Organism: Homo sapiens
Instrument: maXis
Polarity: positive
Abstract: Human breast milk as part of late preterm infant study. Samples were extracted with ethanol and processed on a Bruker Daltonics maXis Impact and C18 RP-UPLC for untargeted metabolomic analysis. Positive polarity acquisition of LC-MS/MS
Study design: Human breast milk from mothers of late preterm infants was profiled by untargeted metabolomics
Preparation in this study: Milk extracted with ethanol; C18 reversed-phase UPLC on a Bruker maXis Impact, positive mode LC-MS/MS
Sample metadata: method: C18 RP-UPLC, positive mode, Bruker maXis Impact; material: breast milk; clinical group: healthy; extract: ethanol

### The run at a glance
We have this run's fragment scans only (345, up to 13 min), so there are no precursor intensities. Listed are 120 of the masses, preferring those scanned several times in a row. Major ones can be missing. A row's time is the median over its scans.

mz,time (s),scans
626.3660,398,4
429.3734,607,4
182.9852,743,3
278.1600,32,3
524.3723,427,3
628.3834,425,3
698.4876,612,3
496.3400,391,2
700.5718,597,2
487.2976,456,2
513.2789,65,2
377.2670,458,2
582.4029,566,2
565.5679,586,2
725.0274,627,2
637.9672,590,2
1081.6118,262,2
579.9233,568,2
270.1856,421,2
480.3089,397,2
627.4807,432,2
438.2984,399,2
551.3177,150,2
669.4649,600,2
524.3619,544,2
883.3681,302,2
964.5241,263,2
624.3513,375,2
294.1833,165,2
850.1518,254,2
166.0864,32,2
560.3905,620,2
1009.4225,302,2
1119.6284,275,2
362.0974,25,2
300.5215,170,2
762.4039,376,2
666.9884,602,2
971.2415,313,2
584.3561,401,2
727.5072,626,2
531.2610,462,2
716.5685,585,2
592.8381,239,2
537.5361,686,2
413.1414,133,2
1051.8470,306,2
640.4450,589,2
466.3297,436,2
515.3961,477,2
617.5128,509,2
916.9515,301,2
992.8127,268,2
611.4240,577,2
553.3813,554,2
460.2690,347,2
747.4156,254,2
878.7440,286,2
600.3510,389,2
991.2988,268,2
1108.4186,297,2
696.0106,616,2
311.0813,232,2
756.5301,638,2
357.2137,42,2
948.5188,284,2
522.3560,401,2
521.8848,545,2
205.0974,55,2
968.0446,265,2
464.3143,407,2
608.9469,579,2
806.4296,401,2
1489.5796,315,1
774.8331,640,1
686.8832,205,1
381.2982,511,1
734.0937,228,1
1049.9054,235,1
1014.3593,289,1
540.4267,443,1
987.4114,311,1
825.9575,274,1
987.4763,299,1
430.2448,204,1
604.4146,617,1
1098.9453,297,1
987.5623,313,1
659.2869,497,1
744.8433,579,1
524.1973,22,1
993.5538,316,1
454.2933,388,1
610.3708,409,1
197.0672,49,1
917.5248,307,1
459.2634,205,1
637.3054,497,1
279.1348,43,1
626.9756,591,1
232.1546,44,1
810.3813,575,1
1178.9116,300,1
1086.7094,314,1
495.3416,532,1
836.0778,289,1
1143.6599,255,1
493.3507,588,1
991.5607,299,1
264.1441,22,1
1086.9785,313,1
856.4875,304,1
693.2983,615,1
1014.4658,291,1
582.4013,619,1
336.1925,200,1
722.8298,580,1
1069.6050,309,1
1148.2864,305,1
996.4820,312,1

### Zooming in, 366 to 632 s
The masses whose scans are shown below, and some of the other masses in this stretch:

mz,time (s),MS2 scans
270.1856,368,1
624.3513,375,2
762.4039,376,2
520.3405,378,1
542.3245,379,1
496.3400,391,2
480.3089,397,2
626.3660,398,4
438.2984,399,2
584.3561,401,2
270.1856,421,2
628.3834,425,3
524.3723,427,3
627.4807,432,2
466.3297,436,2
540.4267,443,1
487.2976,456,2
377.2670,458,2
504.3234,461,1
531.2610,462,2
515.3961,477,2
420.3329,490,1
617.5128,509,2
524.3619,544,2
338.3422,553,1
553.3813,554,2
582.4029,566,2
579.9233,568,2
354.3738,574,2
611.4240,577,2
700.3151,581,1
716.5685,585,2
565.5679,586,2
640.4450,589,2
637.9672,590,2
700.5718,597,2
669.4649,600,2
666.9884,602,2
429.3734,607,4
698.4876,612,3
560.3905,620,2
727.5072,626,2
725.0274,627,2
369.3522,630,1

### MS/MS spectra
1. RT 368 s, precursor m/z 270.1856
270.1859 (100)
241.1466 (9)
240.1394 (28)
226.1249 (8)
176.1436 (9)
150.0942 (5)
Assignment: Composition C18H24NO+; not identified further.

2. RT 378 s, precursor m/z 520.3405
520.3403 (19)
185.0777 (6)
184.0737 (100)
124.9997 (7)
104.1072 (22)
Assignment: [M+H]+ of LPC 18:2, C26H50NO7P (rule-based lipid annotation).
Annotated peaks:
520.3403: C26H51NO7P+ (precursor)
184.0737: C5H15NO4P+
124.9997: C2H6O4P+
104.1072: C5H14NO+

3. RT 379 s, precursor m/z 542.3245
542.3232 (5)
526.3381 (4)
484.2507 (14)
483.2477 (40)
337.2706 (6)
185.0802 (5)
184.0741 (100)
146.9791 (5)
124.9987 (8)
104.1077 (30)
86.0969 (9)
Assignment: Elutes with scan 2, and the two masses fit one molecule, C26H50NO7P, as [M+H]+ there and [M+Na]+ here. So this ion is probably C26H50NNaO7P+.
Annotated peaks:
542.3232: C26H50NNaO7P+ (precursor)
483.2477: C23H41NaO7P+ (loss of C3H9N)
337.2706: C19H38NaO3+
104.1077: C5H14NO+
86.0969: C5H12N+

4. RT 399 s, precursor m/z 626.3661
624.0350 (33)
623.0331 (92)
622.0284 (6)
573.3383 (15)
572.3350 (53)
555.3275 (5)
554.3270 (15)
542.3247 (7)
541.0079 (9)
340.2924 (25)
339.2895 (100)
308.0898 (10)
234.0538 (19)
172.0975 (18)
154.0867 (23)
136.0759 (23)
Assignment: Losses from the precursor: 3 H2O to 572.3350. Low-mass fragments fit 172.0975 C8H14NO3+, 154.0867 C8H12NO2+, 136.0759 C8H10NO+. Possible markers: 136.0759 (tyrosine immonium).

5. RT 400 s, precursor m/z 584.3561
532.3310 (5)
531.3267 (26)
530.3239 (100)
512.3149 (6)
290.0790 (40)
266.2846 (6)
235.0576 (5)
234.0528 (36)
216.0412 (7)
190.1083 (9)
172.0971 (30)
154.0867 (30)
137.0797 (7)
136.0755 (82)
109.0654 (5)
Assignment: Losses from the precursor: 3 H2O to 530.3239. Low-mass fragments fit 172.0971 C8H14NO3+, 154.0867 C8H12NO2+, 136.0755 C8H10NO+. Possible markers: 136.0755 (tyrosine immonium).

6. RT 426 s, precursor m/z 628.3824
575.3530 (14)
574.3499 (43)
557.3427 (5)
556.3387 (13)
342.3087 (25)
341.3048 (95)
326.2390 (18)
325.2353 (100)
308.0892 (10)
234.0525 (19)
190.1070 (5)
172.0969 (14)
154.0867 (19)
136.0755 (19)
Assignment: Losses from the precursor: 3 H2O to 574.3499. Low-mass fragments fit 172.0969 C8H14NO3+, 154.0867 C8H12NO2+, 136.0755 C8H10NO+. Possible markers: 136.0755 (tyrosine immonium).

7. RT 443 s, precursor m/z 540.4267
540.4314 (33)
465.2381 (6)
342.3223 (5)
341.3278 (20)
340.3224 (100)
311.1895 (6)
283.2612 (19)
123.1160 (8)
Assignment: Composition C31H58NO6+; not identified further.

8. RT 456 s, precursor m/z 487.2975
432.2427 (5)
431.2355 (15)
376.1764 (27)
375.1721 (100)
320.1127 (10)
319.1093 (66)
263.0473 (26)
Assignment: [M+H]+ of C29H43O4P; best candidate, uncertain: CC(C)(C)c1cc2c(c(C(C)(C)C)c1)OP(=O)(O)Oc1c(cc(C(C)(C)C)cc1C(C)(C)C)C2. (p = 0.53). Likely class: Organic phosphoric acids and derivatives.
Annotated peaks:
431.2355: C25H36O4P+ (loss of C4H8)
375.1721: C21H28O4P+
319.1093: C17H20O4P+
263.0473: C13H12O4P+
Structure candidates for C29H43O4P [M+H]+, most likely first:
CC(C)(C)c1cc2c(c(C(C)(C)C)c1)OP(=O)(O)Oc1c(cc(C(C)(C)C)cc1C(C)(C)C)C2, p=0.53
CC(C)(C)c1ccc2c(C(C)(C)C)c1Cc1c(C(C)(C)C)ccc(c1C(C)(C)C)OP(=O)(O)O2, p=0.04
COP1(=O)Oc2c(cc(C(C)(C)C)cc2C(C)(C)C)-c2cc(C(C)(C)C)cc(C(C)(C)C)c2O1, p=0.04
CC(C)(C)c1cc2c(c(C(C)(C)C)c1)Cc1c(cc(C(C)(C)C)cc1C(C)(C)C)OP(=O)(O)O2, p=0.04
none of these, p=0.35

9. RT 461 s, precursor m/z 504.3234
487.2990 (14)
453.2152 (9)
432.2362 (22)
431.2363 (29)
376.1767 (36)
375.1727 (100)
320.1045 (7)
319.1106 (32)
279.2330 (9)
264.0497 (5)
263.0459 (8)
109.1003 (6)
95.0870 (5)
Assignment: Comes out with scan 8, and together they fit one molecule, C29H43O4P, as [M+H]+ there and [M+NH4]+ here. [M+NH4]+ of C29H43O4P; best candidate, uncertain: CC(C)(C)c1cc2c(c(C(C)(C)C)c1)OP(=O)(O)Oc1c(cc(C(C)(C)C)cc1C(C)(C)C)C2. (p = 0.59).
Annotated peaks:
487.2990: C29H44O4P+ (loss of NH3)
431.2363: C25H36O4P+ (loss of C4H11N)
375.1727: C21H28O4P+
320.1045: C16H19NO4P+
319.1106: C17H20O4P+
263.0459: C13H12O4P+
109.1003: C8H13+
Structure candidates for C29H43O4P [M+NH4]+, most likely first:
CC(C)(C)c1cc2c(c(C(C)(C)C)c1)OP(=O)(O)Oc1c(cc(C(C)(C)C)cc1C(C)(C)C)C2, p=0.59
none of these, p=0.41

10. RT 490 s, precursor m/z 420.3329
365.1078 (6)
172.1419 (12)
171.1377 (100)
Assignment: Ion formula probably C22H46NO6+. (p = 0.70).
Annotated peaks:
171.1377: C10H19O2+

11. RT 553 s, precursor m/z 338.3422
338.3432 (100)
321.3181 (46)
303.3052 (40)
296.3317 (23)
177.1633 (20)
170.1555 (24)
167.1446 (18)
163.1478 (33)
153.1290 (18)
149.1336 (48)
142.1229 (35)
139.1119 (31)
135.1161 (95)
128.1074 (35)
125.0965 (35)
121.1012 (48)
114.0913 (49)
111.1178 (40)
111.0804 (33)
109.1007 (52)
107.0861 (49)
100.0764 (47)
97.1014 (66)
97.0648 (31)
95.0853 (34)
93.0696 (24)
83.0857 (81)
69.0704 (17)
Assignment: A weak lead: FA 22:1 amide, C22H43NO, [M+H]+. (p = 0.68).
Annotated peaks:
338.3432: C22H44NO+ (precursor)
303.3052: C22H39+ (loss of H2O + NH3)
296.3317: C20H42N+ (loss of C2H2O)
177.1633: C13H21+
163.1478: C12H19+
142.1229: C8H16NO+
139.1119: C9H15O+
135.1161: C10H15+
128.1074: C7H14NO+
125.0965: C8H13O+
121.1012: C9H13+
114.0913: C6H12NO+
111.1178: C8H15+
111.0804: C7H11O+
109.1007: C8H13+
107.0861: C8H11+
100.0764: C5H10NO+
97.1014: C7H13+
97.0648: C6H9O+
95.0853: C7H11+
93.0696: C7H9+
83.0857: C6H11+
69.0704: C5H9+

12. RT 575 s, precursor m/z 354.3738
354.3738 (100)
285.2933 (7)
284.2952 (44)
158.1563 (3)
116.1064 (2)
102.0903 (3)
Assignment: [M+H]+ of C23H47NO: amylamine-C18:0, CCCCCCCCCCCCCCCCCC(=O)NCCCCC, or an isomer much like it. (p = 1.00).
Annotated peaks:
354.3738: C23H48NO+ (precursor)
284.2952: C18H38NO+ (loss of C5H10)
116.1064: C6H14NO+

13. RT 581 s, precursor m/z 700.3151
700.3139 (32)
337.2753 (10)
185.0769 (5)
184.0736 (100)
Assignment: No annotation.

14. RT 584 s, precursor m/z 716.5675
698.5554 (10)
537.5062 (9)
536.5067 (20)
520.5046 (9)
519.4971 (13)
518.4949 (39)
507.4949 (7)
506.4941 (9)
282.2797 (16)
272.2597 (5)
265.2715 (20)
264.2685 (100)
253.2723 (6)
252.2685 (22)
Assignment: Ion C40H78NO9+, likely [M+H]+ of C40H77NO9; structure open. (p = 1.00).
Annotated peaks:
698.5554: C40H76NO8+ (loss of H2O)
518.4949: C34H64NO2+
506.4941: C33H64NO2+
282.2797: C18H36NO+
264.2685: C18H34N+
252.2685: C17H34N+

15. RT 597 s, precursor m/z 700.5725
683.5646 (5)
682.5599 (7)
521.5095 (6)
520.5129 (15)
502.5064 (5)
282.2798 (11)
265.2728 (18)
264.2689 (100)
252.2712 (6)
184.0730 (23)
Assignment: hexosylceramide; HexCer 18:1;O2/16:0; C40H77NO8; [M+H]+.
Annotated peaks:
682.5599: C40H76NO7+ (loss of H2O)
521.5095: C38H65+
282.2798: C18H36NO+
264.2689: C18H34N+

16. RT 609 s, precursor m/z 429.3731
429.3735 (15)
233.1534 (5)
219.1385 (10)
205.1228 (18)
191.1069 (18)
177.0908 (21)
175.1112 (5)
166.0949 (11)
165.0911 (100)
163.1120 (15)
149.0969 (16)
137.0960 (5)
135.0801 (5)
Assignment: Ion C29H49O2+, likely [M+H]+ of C29H48O2; structure open. (p = 0.73).
Annotated peaks:
429.3735: C29H49O2+ (precursor)
233.1534: C15H21O2+
219.1385: C14H19O2+
205.1228: C13H17O2+
191.1069: C12H15O2+
177.0908: C11H13O2+
175.1112: C12H15O+
165.0911: C10H13O2+
163.1120: C11H15O+
149.0969: C10H13O+
137.0960: C9H13O+
135.0801: C9H11O+

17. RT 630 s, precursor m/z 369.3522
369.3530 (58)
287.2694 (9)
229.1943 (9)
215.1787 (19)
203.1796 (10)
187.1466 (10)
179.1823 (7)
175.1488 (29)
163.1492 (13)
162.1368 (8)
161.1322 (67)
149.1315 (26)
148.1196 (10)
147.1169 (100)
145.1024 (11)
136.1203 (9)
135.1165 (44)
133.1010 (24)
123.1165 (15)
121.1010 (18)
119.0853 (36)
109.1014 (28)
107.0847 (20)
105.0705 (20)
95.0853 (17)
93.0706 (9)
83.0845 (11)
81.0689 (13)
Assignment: Composition C27H45+; not identified further. (p = 1.00).
Annotated peaks:
369.3530: C27H45+ (precursor)
229.1943: C17H25+
215.1787: C16H23+
203.1796: C15H23+
175.1488: C13H19+
161.1322: C12H17+
149.1315: C11H17+
147.1169: C11H15+
135.1165: C10H15+
133.1010: C10H13+
123.1165: C9H15+
121.1010: C9H13+
119.0853: C9H11+
109.1014: C8H13+
107.0847: C8H11+
105.0705: C8H9+
95.0853: C7H11+
93.0706: C7H9+
81.0689: C6H9+

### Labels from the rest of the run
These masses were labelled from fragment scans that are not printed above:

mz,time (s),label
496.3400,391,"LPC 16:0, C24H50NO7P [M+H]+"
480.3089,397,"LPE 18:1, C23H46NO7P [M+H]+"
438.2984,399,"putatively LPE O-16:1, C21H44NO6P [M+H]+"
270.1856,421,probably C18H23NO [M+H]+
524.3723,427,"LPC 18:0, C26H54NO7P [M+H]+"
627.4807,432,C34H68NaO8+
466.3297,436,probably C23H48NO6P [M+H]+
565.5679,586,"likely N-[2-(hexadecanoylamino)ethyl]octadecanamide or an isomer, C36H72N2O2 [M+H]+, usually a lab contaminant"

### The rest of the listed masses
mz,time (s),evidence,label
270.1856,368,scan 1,probably C18H24NO+
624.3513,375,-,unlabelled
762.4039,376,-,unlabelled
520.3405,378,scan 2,"LPC 18:2, C26H50NO7P [M+H]+"
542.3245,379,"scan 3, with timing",probably [M+Na]+ of the molecule that gives 520.3405 (LPC 18:2)
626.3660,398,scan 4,unlabelled
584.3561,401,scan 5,unlabelled
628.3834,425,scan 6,unlabelled
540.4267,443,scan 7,probably C31H58NO6+
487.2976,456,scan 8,"tentatively CC(C)(C)c1cc2c(c(C(C)(C)C)c1)OP(=O)(O)Oc1c(cc(C(C)(C)C)cc1C(C)(C)C)C2, C29H43O4P [M+H]+, usually a lab contaminant"
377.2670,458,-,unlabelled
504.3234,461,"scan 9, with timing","probably [M+NH4]+ of the molecule that gives 487.2976 (C29H43O4P), usually a lab contaminant"
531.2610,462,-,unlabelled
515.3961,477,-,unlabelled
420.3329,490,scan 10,tentatively C22H46NO6+
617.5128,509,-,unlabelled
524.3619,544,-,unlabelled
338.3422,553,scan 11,"tentatively FA 22:1 amide, C22H43NO [M+H]+, usually a lab contaminant"
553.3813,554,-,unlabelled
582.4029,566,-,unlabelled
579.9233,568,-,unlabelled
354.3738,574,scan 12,"amylamine-C18:0 or an isomer, C23H47NO [M+H]+"
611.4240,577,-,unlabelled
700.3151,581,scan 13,unlabelled
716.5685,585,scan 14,probably C40H77NO9 [M+H]+
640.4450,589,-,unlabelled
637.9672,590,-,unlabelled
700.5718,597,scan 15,"HexCer 18:1;O2/16:0, C40H77NO8 [M+H]+"
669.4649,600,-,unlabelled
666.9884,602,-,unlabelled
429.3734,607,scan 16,probably C29H48O2 [M+H]+
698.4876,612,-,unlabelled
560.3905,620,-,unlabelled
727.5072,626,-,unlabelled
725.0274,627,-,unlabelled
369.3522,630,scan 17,C27H45+

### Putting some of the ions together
- At 378 s, 2 masses probably come from one molecule, LPC 18:2 (C26H50NO7P): 520.3405 [M+H]+ and 542.3245 [M+Na]+.
- At 456 s, 2 masses probably come from one molecule, tentatively CC(C)(C)c1cc2c(c(C(C)(C)C)c1)OP(=O)(O)Oc1c(cc(C(C)(C)C)cc1C(C)(C)C)C2 (C29H43O4P), usually a lab contaminant: 487.2976 [M+H]+ and 504.3234 [M+NH4]+.